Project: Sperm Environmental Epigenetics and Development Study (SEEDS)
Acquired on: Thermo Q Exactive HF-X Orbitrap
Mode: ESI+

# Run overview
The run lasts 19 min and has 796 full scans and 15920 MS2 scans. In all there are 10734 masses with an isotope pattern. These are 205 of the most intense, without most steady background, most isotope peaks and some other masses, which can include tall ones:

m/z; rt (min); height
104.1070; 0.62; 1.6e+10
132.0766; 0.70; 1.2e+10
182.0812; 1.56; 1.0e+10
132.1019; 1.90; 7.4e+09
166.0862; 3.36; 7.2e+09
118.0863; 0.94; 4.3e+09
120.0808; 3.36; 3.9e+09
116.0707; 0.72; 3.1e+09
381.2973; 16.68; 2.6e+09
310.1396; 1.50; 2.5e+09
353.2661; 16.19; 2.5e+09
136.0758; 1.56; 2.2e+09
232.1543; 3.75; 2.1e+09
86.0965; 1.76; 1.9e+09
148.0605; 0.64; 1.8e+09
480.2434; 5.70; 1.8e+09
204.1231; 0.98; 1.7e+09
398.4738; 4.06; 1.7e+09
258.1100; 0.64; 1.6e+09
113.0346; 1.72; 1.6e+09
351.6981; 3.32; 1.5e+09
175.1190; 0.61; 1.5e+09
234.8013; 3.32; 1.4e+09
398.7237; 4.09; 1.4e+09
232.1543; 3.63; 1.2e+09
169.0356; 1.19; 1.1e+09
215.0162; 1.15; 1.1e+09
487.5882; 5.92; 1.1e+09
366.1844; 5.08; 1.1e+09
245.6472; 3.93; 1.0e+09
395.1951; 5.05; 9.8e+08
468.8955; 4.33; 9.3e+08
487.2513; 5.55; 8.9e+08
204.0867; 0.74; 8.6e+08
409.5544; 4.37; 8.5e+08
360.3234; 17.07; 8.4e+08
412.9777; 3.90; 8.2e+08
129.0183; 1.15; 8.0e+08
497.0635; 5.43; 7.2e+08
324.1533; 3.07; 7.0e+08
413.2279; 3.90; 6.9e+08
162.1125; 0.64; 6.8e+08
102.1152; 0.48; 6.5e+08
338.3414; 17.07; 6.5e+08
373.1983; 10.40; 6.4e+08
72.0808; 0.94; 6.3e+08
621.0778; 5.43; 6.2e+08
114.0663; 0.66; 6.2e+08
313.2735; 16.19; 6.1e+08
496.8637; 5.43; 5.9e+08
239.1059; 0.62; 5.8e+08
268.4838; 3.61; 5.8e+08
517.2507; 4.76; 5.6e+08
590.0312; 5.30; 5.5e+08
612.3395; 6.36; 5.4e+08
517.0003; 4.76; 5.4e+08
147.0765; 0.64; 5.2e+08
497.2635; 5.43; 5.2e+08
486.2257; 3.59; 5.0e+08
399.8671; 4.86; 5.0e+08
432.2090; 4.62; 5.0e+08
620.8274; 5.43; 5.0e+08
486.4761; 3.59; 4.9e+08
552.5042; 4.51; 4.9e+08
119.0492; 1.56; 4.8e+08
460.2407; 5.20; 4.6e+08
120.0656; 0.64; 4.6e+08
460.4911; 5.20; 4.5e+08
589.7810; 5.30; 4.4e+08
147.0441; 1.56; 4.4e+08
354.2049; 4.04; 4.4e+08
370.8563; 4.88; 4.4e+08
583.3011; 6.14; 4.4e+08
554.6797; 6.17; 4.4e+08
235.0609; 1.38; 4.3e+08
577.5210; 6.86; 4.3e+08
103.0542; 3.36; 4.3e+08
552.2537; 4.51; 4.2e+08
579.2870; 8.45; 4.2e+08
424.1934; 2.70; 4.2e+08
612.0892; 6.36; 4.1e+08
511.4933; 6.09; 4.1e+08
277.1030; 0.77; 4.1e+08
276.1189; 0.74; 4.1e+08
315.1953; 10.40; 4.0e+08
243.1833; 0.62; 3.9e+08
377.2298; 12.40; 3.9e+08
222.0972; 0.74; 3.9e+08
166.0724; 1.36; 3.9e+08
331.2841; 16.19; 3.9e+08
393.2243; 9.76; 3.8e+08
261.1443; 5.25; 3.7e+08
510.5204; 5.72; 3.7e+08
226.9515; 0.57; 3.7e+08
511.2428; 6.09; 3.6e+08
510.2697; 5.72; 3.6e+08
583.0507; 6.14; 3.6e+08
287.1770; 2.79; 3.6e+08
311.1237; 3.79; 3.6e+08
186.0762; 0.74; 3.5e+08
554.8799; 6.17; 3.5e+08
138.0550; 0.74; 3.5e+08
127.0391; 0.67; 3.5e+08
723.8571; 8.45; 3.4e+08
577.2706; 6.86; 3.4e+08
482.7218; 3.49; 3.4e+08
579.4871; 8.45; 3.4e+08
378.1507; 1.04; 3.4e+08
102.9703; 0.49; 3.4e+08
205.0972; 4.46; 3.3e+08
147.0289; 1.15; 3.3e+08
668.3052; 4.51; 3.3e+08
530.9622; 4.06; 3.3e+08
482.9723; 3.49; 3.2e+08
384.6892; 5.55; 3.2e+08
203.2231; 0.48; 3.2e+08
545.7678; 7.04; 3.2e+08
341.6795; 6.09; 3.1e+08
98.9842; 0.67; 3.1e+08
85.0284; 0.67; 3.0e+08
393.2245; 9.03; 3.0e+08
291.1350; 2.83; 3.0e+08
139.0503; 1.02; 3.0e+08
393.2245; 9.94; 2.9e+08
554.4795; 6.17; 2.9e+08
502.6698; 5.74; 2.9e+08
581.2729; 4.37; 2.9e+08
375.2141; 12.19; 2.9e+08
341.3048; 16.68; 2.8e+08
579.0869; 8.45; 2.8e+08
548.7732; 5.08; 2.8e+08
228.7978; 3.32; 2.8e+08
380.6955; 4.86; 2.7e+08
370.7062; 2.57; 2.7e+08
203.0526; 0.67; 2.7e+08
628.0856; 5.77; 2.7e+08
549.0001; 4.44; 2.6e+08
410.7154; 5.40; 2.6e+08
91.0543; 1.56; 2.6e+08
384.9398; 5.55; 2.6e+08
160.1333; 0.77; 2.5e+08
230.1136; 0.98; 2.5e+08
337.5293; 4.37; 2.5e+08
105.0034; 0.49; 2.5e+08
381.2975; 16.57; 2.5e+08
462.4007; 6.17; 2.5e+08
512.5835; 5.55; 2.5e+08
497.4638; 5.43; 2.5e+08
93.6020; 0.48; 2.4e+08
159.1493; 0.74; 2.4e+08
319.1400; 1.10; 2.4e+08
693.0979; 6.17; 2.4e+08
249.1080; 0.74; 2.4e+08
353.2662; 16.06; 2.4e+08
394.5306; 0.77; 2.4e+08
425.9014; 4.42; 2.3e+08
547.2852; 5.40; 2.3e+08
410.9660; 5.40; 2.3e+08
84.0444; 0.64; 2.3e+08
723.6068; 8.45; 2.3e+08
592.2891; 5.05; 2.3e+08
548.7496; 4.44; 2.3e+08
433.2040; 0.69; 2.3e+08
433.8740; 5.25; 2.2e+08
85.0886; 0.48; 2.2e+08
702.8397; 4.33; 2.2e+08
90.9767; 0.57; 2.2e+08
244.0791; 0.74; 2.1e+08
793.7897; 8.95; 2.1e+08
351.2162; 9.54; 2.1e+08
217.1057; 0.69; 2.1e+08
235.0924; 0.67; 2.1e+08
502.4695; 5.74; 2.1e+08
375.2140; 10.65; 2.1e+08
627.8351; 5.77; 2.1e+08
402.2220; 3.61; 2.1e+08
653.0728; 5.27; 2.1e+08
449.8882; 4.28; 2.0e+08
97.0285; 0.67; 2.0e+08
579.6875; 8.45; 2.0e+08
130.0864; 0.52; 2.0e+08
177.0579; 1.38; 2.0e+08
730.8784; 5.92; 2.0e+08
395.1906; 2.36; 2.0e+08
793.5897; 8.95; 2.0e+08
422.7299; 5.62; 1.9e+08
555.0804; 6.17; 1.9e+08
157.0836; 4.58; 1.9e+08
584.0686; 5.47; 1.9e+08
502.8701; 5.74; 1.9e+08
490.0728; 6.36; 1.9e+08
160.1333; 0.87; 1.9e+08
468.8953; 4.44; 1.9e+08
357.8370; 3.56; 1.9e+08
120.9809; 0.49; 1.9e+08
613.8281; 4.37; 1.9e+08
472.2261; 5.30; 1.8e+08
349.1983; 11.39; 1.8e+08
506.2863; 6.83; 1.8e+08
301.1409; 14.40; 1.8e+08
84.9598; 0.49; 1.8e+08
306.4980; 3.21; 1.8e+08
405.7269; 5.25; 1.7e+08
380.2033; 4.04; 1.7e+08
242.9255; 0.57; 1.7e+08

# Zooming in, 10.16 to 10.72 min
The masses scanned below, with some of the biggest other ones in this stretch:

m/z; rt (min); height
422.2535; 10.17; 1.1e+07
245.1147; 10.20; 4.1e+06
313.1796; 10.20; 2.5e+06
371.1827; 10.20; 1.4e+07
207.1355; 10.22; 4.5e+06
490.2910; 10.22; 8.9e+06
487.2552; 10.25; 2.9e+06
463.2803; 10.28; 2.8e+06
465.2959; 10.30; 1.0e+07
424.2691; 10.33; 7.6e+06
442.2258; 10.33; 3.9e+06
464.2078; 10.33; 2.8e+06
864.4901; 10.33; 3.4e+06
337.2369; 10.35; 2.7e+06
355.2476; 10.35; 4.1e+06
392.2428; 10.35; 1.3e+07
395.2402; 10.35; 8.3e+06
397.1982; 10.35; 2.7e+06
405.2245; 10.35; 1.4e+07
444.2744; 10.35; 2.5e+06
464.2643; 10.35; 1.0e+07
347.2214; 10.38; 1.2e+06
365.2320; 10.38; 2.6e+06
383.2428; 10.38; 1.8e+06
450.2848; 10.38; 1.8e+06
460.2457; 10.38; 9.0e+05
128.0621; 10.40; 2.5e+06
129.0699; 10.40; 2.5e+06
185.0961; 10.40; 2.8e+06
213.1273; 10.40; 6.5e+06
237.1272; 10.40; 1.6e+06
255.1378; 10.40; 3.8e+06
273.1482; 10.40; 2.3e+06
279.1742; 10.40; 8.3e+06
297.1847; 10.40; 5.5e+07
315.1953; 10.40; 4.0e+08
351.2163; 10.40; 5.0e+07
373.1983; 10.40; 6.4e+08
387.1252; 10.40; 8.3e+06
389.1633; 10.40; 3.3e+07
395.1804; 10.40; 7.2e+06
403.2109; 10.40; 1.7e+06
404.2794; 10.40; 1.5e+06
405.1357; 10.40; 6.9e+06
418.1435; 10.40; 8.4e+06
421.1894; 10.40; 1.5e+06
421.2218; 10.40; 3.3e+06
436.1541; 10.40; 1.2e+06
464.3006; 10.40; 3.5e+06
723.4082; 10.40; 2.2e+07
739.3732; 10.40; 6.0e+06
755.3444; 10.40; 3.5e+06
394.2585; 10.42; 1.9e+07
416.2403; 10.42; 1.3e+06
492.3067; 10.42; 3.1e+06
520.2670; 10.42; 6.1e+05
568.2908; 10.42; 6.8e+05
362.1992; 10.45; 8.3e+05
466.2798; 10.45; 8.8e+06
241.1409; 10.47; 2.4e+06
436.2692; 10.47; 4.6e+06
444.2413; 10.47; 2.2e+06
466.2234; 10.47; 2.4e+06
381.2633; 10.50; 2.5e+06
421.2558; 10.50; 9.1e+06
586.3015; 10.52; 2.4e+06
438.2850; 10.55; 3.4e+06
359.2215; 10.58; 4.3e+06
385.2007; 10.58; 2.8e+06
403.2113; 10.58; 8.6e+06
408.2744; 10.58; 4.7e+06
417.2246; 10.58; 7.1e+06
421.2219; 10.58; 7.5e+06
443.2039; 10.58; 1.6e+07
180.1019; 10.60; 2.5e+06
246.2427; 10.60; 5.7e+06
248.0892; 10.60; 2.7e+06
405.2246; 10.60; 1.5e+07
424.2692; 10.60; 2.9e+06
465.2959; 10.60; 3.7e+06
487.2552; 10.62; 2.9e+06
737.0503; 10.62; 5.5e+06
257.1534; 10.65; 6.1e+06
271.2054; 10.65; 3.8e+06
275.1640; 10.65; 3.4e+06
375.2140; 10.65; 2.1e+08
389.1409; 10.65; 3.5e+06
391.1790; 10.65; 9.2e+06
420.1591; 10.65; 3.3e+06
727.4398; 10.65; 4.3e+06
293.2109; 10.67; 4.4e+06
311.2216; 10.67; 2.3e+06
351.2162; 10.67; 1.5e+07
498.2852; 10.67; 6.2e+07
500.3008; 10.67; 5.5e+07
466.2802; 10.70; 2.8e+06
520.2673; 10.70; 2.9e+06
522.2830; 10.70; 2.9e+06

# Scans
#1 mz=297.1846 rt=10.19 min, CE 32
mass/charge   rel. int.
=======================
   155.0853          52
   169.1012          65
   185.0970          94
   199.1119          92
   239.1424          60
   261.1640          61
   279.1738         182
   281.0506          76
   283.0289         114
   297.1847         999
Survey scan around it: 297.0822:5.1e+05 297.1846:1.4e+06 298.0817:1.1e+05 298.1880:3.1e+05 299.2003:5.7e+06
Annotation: Ion formula C20H25O2+; adduct and structure open.
Annotated peaks:
155.0853 C12H11+
169.1012 C13H13+
185.0970 C13H13O+
199.1119 C14H15O+
239.1424 C17H19O+
261.1640 C20H21+
279.1738 C20H23O+
297.1847 precursor

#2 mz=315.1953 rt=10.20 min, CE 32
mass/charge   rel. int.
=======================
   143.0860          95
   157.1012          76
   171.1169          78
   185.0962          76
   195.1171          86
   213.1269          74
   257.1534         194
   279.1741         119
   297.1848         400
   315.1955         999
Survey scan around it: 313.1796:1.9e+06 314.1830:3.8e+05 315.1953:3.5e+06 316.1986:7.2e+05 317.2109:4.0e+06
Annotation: Ion formula C20H27O3+; adduct and structure open.
Annotated peaks:
143.0860 C11H11+
157.1012 C12H13+
171.1169 C13H15+
185.0962 C13H13O+
195.1171 C15H15+
213.1269 C15H17O+
257.1534 C17H21O2+
279.1741 C20H23O+
297.1848 C20H25O2+
315.1955 precursor

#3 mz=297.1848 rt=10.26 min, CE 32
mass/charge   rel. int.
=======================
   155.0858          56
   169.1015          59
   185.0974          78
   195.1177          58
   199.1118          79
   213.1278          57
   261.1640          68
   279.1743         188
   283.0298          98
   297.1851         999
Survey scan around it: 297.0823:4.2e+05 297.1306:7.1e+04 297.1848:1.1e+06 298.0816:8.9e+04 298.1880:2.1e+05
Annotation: Appears at about the same time as scan 2, and together they fit one molecule, C20H26O3, as [M+H]+ there and [M+H-H2O]+ here. That would make the ion C20H25O2+.
Annotated peaks:
155.0858 C12H11+
169.1015 C13H13+
195.1177 C15H15+
199.1118 C14H15O+
213.1278 C15H17O+
261.1640 C20H21+
279.1743 C20H23O+
297.1851 precursor

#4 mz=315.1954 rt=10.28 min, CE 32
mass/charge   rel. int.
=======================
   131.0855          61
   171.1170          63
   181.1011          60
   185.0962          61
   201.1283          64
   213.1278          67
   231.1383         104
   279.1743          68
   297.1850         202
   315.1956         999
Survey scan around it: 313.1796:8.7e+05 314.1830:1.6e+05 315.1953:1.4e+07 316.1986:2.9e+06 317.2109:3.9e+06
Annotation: Ion formula C20H27O3+; adduct and structure open.
Annotated peaks:
131.0855 C10H11+
171.1170 C13H15+
181.1011 C14H13+
185.0962 C13H13O+
201.1283 C14H17O+
213.1278 C15H17O+
231.1383 C15H19O2+
279.1743 C20H23O+
297.1850 C20H25O2+
315.1956 precursor

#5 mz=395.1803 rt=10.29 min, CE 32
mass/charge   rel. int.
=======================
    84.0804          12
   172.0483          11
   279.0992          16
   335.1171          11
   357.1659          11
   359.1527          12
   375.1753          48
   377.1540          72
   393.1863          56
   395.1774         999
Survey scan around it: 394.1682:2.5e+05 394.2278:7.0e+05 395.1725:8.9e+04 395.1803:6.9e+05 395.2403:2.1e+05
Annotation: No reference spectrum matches. No formula scored well. Losses from the precursor: HF to 375.1753. Small ions: 84.0804 C5H10N+.

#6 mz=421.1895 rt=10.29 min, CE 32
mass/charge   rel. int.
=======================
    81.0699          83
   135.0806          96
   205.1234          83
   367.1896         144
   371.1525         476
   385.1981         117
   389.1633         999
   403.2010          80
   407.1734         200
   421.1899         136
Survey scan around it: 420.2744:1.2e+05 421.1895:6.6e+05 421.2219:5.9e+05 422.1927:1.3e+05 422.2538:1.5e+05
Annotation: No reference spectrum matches. No formula scored well. Losses from the precursor: CH4O to 389.1633. Small ions: 135.0806 C9H11O+, 81.0699 C6H9+. The spectrum may be mixed.

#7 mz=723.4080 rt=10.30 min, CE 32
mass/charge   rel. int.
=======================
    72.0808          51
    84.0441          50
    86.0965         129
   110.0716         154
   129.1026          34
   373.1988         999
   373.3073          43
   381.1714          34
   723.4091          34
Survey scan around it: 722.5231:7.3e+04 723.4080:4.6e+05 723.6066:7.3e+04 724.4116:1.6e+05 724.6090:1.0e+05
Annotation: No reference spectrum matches. Candidate ion formulas, none certain: C38H55N6O8+ 0.13. Small ions: 110.0716 C5H8N3+, 86.0965 C5H12N+, 84.0441 C4H6NO+, 72.0808 C4H10N+.

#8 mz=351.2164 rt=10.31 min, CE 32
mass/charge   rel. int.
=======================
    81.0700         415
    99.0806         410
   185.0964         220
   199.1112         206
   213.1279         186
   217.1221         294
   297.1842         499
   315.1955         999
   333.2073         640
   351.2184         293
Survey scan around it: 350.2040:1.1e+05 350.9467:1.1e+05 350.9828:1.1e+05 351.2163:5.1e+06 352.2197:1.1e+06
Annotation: C20H31O5+; most likely C20H30O5 as [M+H]+. No structure assigned.
Annotated peaks:
81.0700 C6H9+
99.0806 C6H11O+
185.0964 C13H13O+
217.1221 C14H17O2+
297.1842 C20H25O2+
315.1955 C20H27O3+
333.2073 C20H29O4+
351.2184 precursor

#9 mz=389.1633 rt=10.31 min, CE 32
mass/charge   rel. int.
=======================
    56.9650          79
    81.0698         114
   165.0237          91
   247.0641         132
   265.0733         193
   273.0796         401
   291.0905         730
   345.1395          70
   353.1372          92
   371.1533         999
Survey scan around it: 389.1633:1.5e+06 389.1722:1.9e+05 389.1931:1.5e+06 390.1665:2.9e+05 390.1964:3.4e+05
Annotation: Likely metal adduct ion. The spectrum may be mixed.

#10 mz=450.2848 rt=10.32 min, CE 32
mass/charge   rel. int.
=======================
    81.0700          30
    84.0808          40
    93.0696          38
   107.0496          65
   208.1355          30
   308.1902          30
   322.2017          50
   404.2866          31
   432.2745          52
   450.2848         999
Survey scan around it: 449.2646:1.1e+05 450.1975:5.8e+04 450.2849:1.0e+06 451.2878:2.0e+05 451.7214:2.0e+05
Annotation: Tentative composition C25H40NO6+.
Annotated peaks:
81.0700 C6H9+
84.0808 C5H10N+
93.0696 C7H9+
107.0496 C7H7O+
322.2017 C18H28NO4+
432.2745 C25H38NO5+
450.2848 precursor

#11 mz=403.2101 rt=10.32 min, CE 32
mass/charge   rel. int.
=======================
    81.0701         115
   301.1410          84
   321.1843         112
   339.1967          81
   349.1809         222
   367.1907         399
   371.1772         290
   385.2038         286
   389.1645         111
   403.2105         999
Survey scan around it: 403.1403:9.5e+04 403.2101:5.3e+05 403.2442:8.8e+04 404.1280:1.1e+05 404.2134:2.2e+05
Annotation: Ion formula C23H31O6+; adduct and structure open. This scan alone may not settle the call.
Annotated peaks:
81.0701 C6H9+
321.1843 C22H25O2+
339.1967 C22H27O3+
349.1809 C23H25O3+
367.1907 C23H27O4+
403.2105 precursor

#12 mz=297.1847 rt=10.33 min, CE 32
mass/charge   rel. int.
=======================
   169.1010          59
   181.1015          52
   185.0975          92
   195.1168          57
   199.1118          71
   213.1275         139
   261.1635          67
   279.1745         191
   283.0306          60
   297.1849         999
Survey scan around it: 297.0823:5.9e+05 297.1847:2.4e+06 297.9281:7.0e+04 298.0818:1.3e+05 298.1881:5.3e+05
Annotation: Appears at about the same time as scan 8, whose fragments include this mass, so it may be a piece broken off in the ion source. Going by this scan only: Ion formula C20H25O2+; adduct and structure open.
Annotated peaks:
169.1010 C13H13+
181.1015 C14H13+
195.1168 C15H15+
199.1118 C14H15O+
213.1275 C15H17O+
261.1635 C20H21+
279.1745 C20H23O+
297.1849 precursor

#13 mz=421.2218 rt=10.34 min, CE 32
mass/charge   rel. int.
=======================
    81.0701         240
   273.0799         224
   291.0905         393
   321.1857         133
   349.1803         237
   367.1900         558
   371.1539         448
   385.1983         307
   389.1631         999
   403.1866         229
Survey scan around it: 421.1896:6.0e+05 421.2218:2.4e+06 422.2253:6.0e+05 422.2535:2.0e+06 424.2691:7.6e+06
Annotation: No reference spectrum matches. No formula scored well. Losses from the precursor: 3 H2O to 367.1900. Small ions: 81.0701 C6H9+.

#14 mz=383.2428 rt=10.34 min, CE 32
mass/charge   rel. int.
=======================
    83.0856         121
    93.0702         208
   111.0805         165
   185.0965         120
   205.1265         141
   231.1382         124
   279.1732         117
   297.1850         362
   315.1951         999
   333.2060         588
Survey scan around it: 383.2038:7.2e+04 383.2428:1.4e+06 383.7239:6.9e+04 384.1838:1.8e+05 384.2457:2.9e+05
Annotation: Tentative composition C21H35O6+.
Annotated peaks:
83.0856 C6H11+
93.0702 C7H9+
111.0805 C7H11O+
185.0965 C13H13O+
297.1850 C20H25O2+
315.1951 C20H27O3+
333.2060 C20H29O4+

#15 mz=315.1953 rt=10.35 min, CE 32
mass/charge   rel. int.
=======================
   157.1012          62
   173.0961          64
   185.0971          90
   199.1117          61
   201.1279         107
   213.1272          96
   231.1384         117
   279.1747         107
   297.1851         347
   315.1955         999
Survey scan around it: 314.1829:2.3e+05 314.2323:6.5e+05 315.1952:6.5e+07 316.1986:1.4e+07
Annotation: Comes out with scan 8, and together they fit one molecule, C20H30O5, as [M+H]+ there and [M+H-2H2O]+ here. That would make the ion C20H27O3+.
Annotated peaks:
157.1012 C12H13+
173.0961 C12H13O+
185.0971 C13H13O+
199.1117 C14H15O+
201.1279 C14H17O+
213.1272 C15H17O+
231.1384 C15H19O2+
279.1747 C20H23O+
297.1851 C20H25O2+
315.1955 precursor

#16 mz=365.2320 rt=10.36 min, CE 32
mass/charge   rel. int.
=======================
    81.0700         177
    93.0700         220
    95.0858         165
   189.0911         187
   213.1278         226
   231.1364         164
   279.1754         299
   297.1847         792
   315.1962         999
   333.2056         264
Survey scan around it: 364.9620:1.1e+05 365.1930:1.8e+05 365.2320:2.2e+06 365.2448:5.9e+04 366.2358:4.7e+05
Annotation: Comes out with scan 14, and together they fit one molecule, C21H34O6, as [M+H]+ there and [M+H-H2O]+ here. So this ion is probably C21H33O5+.
Annotated peaks:
81.0700 C6H9+
93.0700 C7H9+
95.0858 C7H11+
189.0911 C12H13O2+
279.1754 C20H23O+
297.1847 C20H25O2+
315.1962 C20H27O3+
333.2056 C20H29O4+

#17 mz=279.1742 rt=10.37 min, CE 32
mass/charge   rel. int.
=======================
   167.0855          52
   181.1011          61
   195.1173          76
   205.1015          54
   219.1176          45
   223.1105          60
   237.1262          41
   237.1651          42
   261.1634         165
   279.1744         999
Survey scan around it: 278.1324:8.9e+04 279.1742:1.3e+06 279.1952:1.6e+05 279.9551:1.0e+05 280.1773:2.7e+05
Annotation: Elutes with scan 2, and the two masses fit one molecule, C20H26O3, as [M+H]+ there and [M+H-2H2O]+ here. The ion is then C20H23O+.
Annotated peaks:
167.0855 C13H11+
181.1011 C14H13+
195.1173 C15H15+
205.1015 C16H13+
219.1176 C17H15+
261.1634 C20H21+
279.1744 precursor

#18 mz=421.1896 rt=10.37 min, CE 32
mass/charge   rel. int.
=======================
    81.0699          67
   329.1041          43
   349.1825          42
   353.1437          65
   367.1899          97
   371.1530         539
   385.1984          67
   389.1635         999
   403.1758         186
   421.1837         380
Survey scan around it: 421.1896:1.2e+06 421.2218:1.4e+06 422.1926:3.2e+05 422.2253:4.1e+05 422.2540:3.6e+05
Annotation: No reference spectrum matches. No formula scored well. Losses from the precursor: CH4O to 389.1635. Small ions: 81.0699 C6H9+. The spectrum may be mixed.

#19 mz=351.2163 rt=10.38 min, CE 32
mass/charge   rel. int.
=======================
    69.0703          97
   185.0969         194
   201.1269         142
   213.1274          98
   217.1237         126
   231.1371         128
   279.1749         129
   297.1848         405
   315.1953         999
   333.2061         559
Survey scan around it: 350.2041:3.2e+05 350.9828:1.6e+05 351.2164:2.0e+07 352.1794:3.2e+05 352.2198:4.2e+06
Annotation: C20H31O5+; most likely C20H30O5 as [M+H]+. No structure assigned.
Annotated peaks:
69.0703 C5H9+
185.0969 C13H13O+
201.1269 C14H17O+
279.1749 C20H23O+
297.1848 C20H25O2+
315.1953 C20H27O3+
333.2061 C20H29O4+

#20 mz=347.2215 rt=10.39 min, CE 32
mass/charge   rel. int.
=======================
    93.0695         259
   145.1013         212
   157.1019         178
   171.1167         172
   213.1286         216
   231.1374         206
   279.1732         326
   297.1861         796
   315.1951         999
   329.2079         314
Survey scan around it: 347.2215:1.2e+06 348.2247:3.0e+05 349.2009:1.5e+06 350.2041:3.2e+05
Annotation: Comes out with scan 14, and together they fit one molecule, C21H34O6, as [M+H]+ there and [M+H-2H2O]+ here. So this ion is probably C21H31O4+.
Annotated peaks:
93.0695 C7H9+
145.1013 C11H13+
157.1019 C12H13+
171.1167 C13H15+
231.1374 C15H19O2+
297.1861 C20H25O2+
315.1951 C20H27O3+

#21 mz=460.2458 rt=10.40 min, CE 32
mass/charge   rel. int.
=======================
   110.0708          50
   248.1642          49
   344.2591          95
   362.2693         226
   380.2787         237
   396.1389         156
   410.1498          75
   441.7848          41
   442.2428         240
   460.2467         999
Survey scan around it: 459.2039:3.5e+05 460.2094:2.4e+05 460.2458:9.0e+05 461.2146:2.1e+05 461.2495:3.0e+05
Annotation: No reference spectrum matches. No formula scored well. Losses from the precursor: HPO3 to 380.2787, H3PO4 to 362.2693. Small ions: 110.0708 C5H8N3+.

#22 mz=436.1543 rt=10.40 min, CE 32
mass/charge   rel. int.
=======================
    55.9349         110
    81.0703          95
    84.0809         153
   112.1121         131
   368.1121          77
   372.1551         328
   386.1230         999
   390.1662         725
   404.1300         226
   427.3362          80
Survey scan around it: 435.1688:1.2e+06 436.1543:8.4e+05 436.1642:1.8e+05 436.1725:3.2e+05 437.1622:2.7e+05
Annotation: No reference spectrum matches. No formula scored well. Small ions: 112.1121 C7H14N+, 84.0809 C5H10N+, 81.0703 C6H9+.

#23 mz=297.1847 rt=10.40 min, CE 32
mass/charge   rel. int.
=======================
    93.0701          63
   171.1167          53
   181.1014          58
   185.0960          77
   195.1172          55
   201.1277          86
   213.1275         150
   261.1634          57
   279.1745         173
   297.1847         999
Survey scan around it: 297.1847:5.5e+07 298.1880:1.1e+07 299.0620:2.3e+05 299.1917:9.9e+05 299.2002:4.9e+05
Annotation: Comes out with scan 8, which has this ion among its fragments, so it may be a piece formed before the scan. Going by this scan only: Ion formula C20H25O2+; adduct and structure open.
Annotated peaks:
93.0701 C7H9+
171.1167 C13H15+
181.1014 C14H13+
185.0960 C13H13O+
195.1172 C15H15+
201.1277 C14H17O+
213.1275 C15H17O+
261.1634 C20H21+
279.1745 C20H23O+
297.1847 precursor

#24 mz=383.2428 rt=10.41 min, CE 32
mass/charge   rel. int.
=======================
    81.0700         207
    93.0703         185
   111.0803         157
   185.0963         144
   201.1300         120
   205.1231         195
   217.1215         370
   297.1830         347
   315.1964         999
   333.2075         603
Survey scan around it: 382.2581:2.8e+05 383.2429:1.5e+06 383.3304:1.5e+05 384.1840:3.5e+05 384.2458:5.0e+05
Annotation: C21H35O6+; most likely C21H34O6 as [M+H]+. No structure assigned.
Annotated peaks:
81.0700 C6H9+
93.0703 C7H9+
111.0803 C7H11O+
185.0963 C13H13O+
205.1231 C13H17O2+
315.1964 C20H27O3+
333.2075 C20H29O4+

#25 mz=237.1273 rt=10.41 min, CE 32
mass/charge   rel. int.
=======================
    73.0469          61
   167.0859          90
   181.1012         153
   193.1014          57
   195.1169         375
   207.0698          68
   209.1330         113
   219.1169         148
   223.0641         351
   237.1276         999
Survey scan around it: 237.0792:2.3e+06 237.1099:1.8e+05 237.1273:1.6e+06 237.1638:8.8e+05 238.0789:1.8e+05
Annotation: Ion formula C17H17O+; adduct and structure open.
Annotated peaks:
167.0859 C13H11+
181.1012 C14H13+
193.1014 C15H13+
195.1169 C15H15+
209.1330 C16H17+
219.1169 C17H15+
237.1276 precursor

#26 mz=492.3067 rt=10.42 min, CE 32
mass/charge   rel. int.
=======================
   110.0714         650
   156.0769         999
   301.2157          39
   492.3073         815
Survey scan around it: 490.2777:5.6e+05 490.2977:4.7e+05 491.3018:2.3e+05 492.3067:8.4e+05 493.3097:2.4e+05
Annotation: C26H42N3O6+; most likely C26H41N3O6 as [M+H]+. No structure assigned.
Structure candidates for C26H41N3O6 [M+H]+, most likely first:
0.17 CCCCCC(O)C=CC1C(O)CC(=O)C1CCCCCCC(=O)NC(Cc1cnc[nH]1)C(=O)O (in silico)
0.83 not listed
Annotated peaks:
110.0714 C5H8N3+
156.0769 C6H10N3O2+
492.3073 precursor

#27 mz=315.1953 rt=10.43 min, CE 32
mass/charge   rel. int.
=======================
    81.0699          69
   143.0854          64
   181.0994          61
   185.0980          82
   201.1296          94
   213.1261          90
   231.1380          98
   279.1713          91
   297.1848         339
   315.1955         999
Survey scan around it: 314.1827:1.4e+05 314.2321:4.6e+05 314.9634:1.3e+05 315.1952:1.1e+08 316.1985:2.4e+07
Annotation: Comes out with scan 8, and the two masses fit one molecule, C20H30O5, as [M+H]+ there and [M+H-2H2O]+ here. The ion is then C20H27O3+.
Annotated peaks:
81.0699 C6H9+
143.0854 C11H11+
231.1380 C15H19O2+
297.1848 C20H25O2+
315.1955 precursor

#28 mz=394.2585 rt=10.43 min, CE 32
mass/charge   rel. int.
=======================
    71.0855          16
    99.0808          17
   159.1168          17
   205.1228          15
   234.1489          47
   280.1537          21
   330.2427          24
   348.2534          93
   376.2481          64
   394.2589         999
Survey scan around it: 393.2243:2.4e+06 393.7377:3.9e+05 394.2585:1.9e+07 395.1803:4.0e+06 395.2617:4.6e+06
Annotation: Ion formula C22H36NO5+; adduct and structure open.
Annotated peaks:
71.0855 C5H11+
99.0808 C6H11O+
159.1168 C12H15+
205.1228 C13H17O2+
234.1489 C14H20NO2+
280.1537 C15H22NO4+
330.2427 C21H32NO2+
348.2534 C21H34NO3+
376.2481 C22H34NO4+
394.2589 precursor

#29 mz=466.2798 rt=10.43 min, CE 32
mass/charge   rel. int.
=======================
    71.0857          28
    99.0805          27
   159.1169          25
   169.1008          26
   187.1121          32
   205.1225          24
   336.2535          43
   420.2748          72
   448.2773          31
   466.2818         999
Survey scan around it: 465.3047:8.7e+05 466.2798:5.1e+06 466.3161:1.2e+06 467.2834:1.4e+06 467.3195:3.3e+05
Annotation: C25H40NO7+; most likely C25H39NO7 as [M+H]+. No structure assigned.
Annotated peaks:
71.0857 C5H11+
99.0805 C6H11O+
159.1169 C12H15+
169.1008 C13H13+
187.1121 C13H15O+
205.1225 C13H17O2+
336.2535 C20H34NO3+
420.2748 C24H38NO5+
466.2818 precursor

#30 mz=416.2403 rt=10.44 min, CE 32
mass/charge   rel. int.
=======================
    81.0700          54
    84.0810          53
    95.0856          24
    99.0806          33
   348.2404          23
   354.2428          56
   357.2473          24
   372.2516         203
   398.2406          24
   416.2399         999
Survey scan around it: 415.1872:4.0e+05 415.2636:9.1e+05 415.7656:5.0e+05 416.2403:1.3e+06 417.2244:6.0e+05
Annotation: Tentative composition C22H35NNaO5+. This scan alone may not settle the call.
Annotated peaks:
81.0700 C6H9+
84.0810 C5H10N+
95.0856 C7H11+
99.0806 C6H11O+
372.2516 C21H35NNaO3+
416.2399 precursor

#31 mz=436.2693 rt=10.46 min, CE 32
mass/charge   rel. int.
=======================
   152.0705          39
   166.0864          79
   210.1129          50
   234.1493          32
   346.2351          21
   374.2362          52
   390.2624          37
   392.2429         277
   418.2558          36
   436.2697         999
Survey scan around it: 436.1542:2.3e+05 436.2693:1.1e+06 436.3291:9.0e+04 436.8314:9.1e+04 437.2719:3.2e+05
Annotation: Ion formula C24H38NO6+; adduct and structure open.
Annotated peaks:
152.0705 C8H10NO2+
166.0864 C9H12NO2+
210.1129 C11H16NO3+
234.1493 C14H20NO2+
392.2429 C22H34NO5+
436.2697 precursor

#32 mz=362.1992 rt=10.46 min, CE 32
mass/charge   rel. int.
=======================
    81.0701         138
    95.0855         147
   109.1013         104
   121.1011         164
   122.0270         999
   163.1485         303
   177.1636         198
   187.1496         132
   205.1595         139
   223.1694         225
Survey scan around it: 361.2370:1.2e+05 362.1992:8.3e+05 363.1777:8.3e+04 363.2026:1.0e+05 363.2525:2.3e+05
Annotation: C17H32NO5S+; most likely C17H31NO5S as [M+H]+. No structure assigned. Likely class: Carboxylic acids and derivatives.
Annotated peaks:
81.0701 C6H9+
95.0855 C7H11+
109.1013 C8H13+
121.1011 C9H13+
122.0270 C3H8NO2S+
163.1485 C12H19+
177.1636 C13H21+
205.1595 C14H21O+
223.1694 C14H23O2+

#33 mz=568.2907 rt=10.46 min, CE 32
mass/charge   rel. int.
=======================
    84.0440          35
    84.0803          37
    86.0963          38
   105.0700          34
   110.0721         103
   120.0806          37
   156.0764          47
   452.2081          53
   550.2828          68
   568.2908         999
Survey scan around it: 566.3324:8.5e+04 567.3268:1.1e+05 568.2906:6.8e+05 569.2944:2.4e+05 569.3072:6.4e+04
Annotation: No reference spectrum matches. No formula scored well. Small ions: 156.0764 C6H10N3O2+, 120.0806 C8H10N+, 105.0700 C8H9+, 86.0963 C5H12N+, 84.0803 C5H10N+, 84.0440 C4H6NO+.

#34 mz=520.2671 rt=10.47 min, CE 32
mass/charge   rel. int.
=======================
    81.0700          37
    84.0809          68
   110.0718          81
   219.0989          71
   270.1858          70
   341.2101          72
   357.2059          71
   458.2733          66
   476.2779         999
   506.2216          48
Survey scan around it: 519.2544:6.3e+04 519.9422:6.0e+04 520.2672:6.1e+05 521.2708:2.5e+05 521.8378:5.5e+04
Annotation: C29H39NNaO6+; most likely C29H39NO6 as [M+Na]+. No structure assigned. Another ion of the same compound would help confirm this.
Annotated peaks:
84.0809 C5H10N+
219.0989 C11H16NaO3+
270.1858 C18H24NO+
341.2101 C20H30NaO3+
357.2059 C22H29O4+
476.2779 C28H39NNaO4+

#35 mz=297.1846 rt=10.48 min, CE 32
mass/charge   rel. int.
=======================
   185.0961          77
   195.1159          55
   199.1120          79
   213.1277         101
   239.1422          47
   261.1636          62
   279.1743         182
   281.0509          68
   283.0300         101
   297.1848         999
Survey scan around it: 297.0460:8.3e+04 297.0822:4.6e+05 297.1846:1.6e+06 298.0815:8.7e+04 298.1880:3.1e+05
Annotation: Appears at about the same time as scan 8, whose fragments include this mass, so it may be a piece broken off in the ion source. Without that clue: Ion formula C20H25O2+; adduct and structure open.
Annotated peaks:
185.0961 C13H13O+
199.1120 C14H15O+
213.1277 C15H17O+
261.1636 C20H21+
279.1743 C20H23O+
297.1848 precursor

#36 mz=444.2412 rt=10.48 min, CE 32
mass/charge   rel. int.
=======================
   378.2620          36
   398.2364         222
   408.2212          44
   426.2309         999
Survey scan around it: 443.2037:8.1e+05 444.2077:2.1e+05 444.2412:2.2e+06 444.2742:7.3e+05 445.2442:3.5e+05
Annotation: Ion formula C22H38NO6S+; adduct and structure open.
Annotated peaks:
398.2364 C21H36NO4S+
408.2212 C22H34NO4S+
426.2309 C22H36NO5S+

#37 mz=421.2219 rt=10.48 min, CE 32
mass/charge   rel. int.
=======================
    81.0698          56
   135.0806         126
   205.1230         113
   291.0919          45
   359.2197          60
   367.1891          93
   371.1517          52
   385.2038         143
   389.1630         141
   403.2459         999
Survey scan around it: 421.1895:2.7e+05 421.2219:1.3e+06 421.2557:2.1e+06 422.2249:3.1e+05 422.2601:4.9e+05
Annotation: Ion formula C23H33O7+; adduct and structure open. This scan alone may not settle the call. The spectrum may be mixed.

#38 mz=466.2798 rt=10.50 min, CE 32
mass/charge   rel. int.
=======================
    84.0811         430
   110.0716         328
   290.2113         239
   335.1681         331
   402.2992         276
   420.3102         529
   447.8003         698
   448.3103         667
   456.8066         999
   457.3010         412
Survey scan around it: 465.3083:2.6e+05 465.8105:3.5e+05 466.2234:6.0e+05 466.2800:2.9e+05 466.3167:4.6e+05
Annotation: Ion formula C25H40NO7+; adduct and structure open. This scan alone may not settle the call. The spectrum may be mixed.

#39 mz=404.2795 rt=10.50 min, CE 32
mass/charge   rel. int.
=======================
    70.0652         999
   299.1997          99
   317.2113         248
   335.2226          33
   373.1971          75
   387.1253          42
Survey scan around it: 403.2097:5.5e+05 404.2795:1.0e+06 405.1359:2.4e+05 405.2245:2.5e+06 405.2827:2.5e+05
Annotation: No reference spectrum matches. Candidate ion formulas, none certain: C24H38NO4+ 0.86. If C24H38NO4+: assigned ions: 317.2113 C20H29O3+, 70.0652 C4H8N+.

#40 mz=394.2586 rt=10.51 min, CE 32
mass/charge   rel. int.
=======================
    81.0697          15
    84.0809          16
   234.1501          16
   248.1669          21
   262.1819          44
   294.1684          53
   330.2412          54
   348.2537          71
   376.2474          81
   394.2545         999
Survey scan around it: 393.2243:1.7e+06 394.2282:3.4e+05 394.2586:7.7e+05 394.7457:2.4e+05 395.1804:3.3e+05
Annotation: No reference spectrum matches. Candidate ion formulas, none certain: C22H36NO5+ 0.94. If C22H36NO5+: fragments: 376.2474 C22H34NO4+, 348.2537 C21H34NO3+, 234.1501 C14H20NO2+, 84.0809 C5H10N+, 81.0697 C6H9+. Losses from the precursor: H2O to 376.2474, CH2O2 to 348.2537.

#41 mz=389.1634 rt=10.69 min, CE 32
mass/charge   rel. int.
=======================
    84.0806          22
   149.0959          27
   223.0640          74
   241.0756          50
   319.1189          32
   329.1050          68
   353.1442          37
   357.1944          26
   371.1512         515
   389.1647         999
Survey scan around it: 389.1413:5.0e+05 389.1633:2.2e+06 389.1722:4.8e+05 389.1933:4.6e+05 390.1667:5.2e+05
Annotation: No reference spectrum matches. Candidate ion formulas, none certain: C20H26N2O4P+ 0.40. Small ions: 149.0959 C10H13O+.

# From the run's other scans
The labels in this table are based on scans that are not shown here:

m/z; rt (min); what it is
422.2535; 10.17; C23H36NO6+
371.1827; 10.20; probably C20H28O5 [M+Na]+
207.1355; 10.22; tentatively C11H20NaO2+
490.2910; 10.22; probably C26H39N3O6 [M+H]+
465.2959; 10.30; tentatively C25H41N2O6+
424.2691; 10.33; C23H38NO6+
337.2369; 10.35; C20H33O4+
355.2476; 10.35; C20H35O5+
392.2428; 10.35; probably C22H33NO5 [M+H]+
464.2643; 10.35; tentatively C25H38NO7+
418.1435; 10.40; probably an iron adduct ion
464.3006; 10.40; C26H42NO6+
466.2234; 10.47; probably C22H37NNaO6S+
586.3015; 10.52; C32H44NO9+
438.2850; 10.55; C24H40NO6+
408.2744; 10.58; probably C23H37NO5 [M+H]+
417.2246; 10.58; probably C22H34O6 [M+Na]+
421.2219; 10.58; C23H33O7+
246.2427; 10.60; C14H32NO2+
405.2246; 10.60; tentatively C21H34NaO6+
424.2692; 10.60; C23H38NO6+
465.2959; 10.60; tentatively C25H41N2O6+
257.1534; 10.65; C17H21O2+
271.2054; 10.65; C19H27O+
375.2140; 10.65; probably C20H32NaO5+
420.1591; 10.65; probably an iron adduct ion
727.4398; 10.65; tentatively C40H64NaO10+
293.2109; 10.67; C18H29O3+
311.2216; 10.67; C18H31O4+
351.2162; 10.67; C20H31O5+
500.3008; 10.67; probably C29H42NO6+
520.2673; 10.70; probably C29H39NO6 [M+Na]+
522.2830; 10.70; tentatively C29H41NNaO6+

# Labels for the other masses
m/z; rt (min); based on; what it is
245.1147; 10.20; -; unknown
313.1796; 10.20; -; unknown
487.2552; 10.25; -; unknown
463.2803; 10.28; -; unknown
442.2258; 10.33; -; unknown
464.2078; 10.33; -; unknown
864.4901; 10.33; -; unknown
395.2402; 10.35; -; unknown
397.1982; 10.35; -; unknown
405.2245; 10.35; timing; probably [M+Na]+ of the molecule that gives 383.2428 (C21H34O6)
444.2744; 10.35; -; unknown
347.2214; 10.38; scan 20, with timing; probably [M+H-2H2O]+ of the molecule that gives 383.2428 (C21H34O6)
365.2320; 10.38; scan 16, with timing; probably [M+H-H2O]+ of the molecule that gives 383.2428 (C21H34O6)
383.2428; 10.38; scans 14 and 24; probably C21H34O6 [M+H]+
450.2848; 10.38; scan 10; tentatively C25H40NO6+
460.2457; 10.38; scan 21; unknown
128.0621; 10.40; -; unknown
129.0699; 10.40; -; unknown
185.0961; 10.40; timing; probably an in-source fragment of the molecule that gives 351.2163 (C20H30O5)
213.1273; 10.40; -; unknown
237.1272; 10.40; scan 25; C17H17O+
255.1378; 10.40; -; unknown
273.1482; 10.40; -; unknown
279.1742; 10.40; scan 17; C20H23O+
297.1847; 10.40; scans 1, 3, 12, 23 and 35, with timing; C20H25O2+, probably an in-source fragment of the molecule that gives 351.2163 (C20H30O5)
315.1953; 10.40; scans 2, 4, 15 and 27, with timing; probably [M+H-2H2O]+ of the molecule that gives 351.2163 (C20H30O5)
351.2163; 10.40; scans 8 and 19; probably C20H30O5 [M+H]+
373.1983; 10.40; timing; probably [M+Na]+ of the molecule that gives 351.2163 (C20H30O5)
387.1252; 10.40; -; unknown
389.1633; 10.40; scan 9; probably a metal adduct ion
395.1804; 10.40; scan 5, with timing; probably [M+2Na-H]+ of the molecule that gives 351.2163 (C20H30O5)
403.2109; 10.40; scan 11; probably C23H31O6+
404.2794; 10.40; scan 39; unknown
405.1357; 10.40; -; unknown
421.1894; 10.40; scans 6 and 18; unknown
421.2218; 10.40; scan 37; probably C23H33O7+ (the spectrum may be mixed)
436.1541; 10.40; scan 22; unknown
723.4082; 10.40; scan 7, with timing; probably [2M+Na]+ of the molecule that gives 351.2163 (C20H30O5)
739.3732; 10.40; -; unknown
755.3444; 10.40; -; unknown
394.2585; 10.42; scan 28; C22H36NO5+
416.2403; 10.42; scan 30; tentatively C22H35NNaO5+
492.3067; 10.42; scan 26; probably C26H41N3O6 [M+H]+
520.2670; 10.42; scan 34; probably C29H39NO6 [M+Na]+
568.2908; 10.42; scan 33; unknown
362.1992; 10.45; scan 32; probably C17H31NO5S [M+H]+
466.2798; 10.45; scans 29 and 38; probably C25H39NO7 [M+H]+
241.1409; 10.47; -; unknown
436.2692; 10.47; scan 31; C24H38NO6+
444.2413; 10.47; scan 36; C22H38NO6S+
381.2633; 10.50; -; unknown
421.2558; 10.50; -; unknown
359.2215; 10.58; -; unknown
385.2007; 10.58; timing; probably [M+H-2H2O]+ of the molecule that gives 421.2219 (C23H32O7)
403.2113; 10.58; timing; probably [M+H-H2O]+ of the molecule that gives 421.2219 (C23H32O7)
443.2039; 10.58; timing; probably [M+Na]+ of the molecule that gives 421.2219 (C23H32O7)
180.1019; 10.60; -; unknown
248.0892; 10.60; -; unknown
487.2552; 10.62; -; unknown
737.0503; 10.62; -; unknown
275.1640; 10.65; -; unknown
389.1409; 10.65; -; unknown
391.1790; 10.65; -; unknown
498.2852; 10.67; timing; probably [M+H]+ of the molecule that gives 520.2673 (C29H39NO6)
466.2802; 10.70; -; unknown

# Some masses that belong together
- At 10.38 min, 4 masses probably come from one molecule, C21H34O6: 383.2428 [M+H]+, 405.2245 [M+Na]+, 365.2320 [M+H-H2O]+ and 347.2214 [M+H-2H2O]+.
- At 10.40 min, 7 masses probably come from one molecule, C20H30O5: 351.2163 [M+H]+, 373.1983 [M+Na]+, 315.1953 [M+H-2H2O]+, 395.1804 [M+2Na-H]+, 723.4082 [2M+Na]+, 185.0961 fragment and 297.1847 fragment.
- At 10.58 min, 4 masses probably come from one molecule, C23H32O7: 421.2219 [M+H]+, 443.2039 [M+Na]+, 403.2113 [M+H-H2O]+ and 385.2007 [M+H-2H2O]+.
- At 10.70 min, 2 masses probably come from one molecule, C29H39NO6: 520.2673 [M+Na]+ and 498.2852 [M+H]+.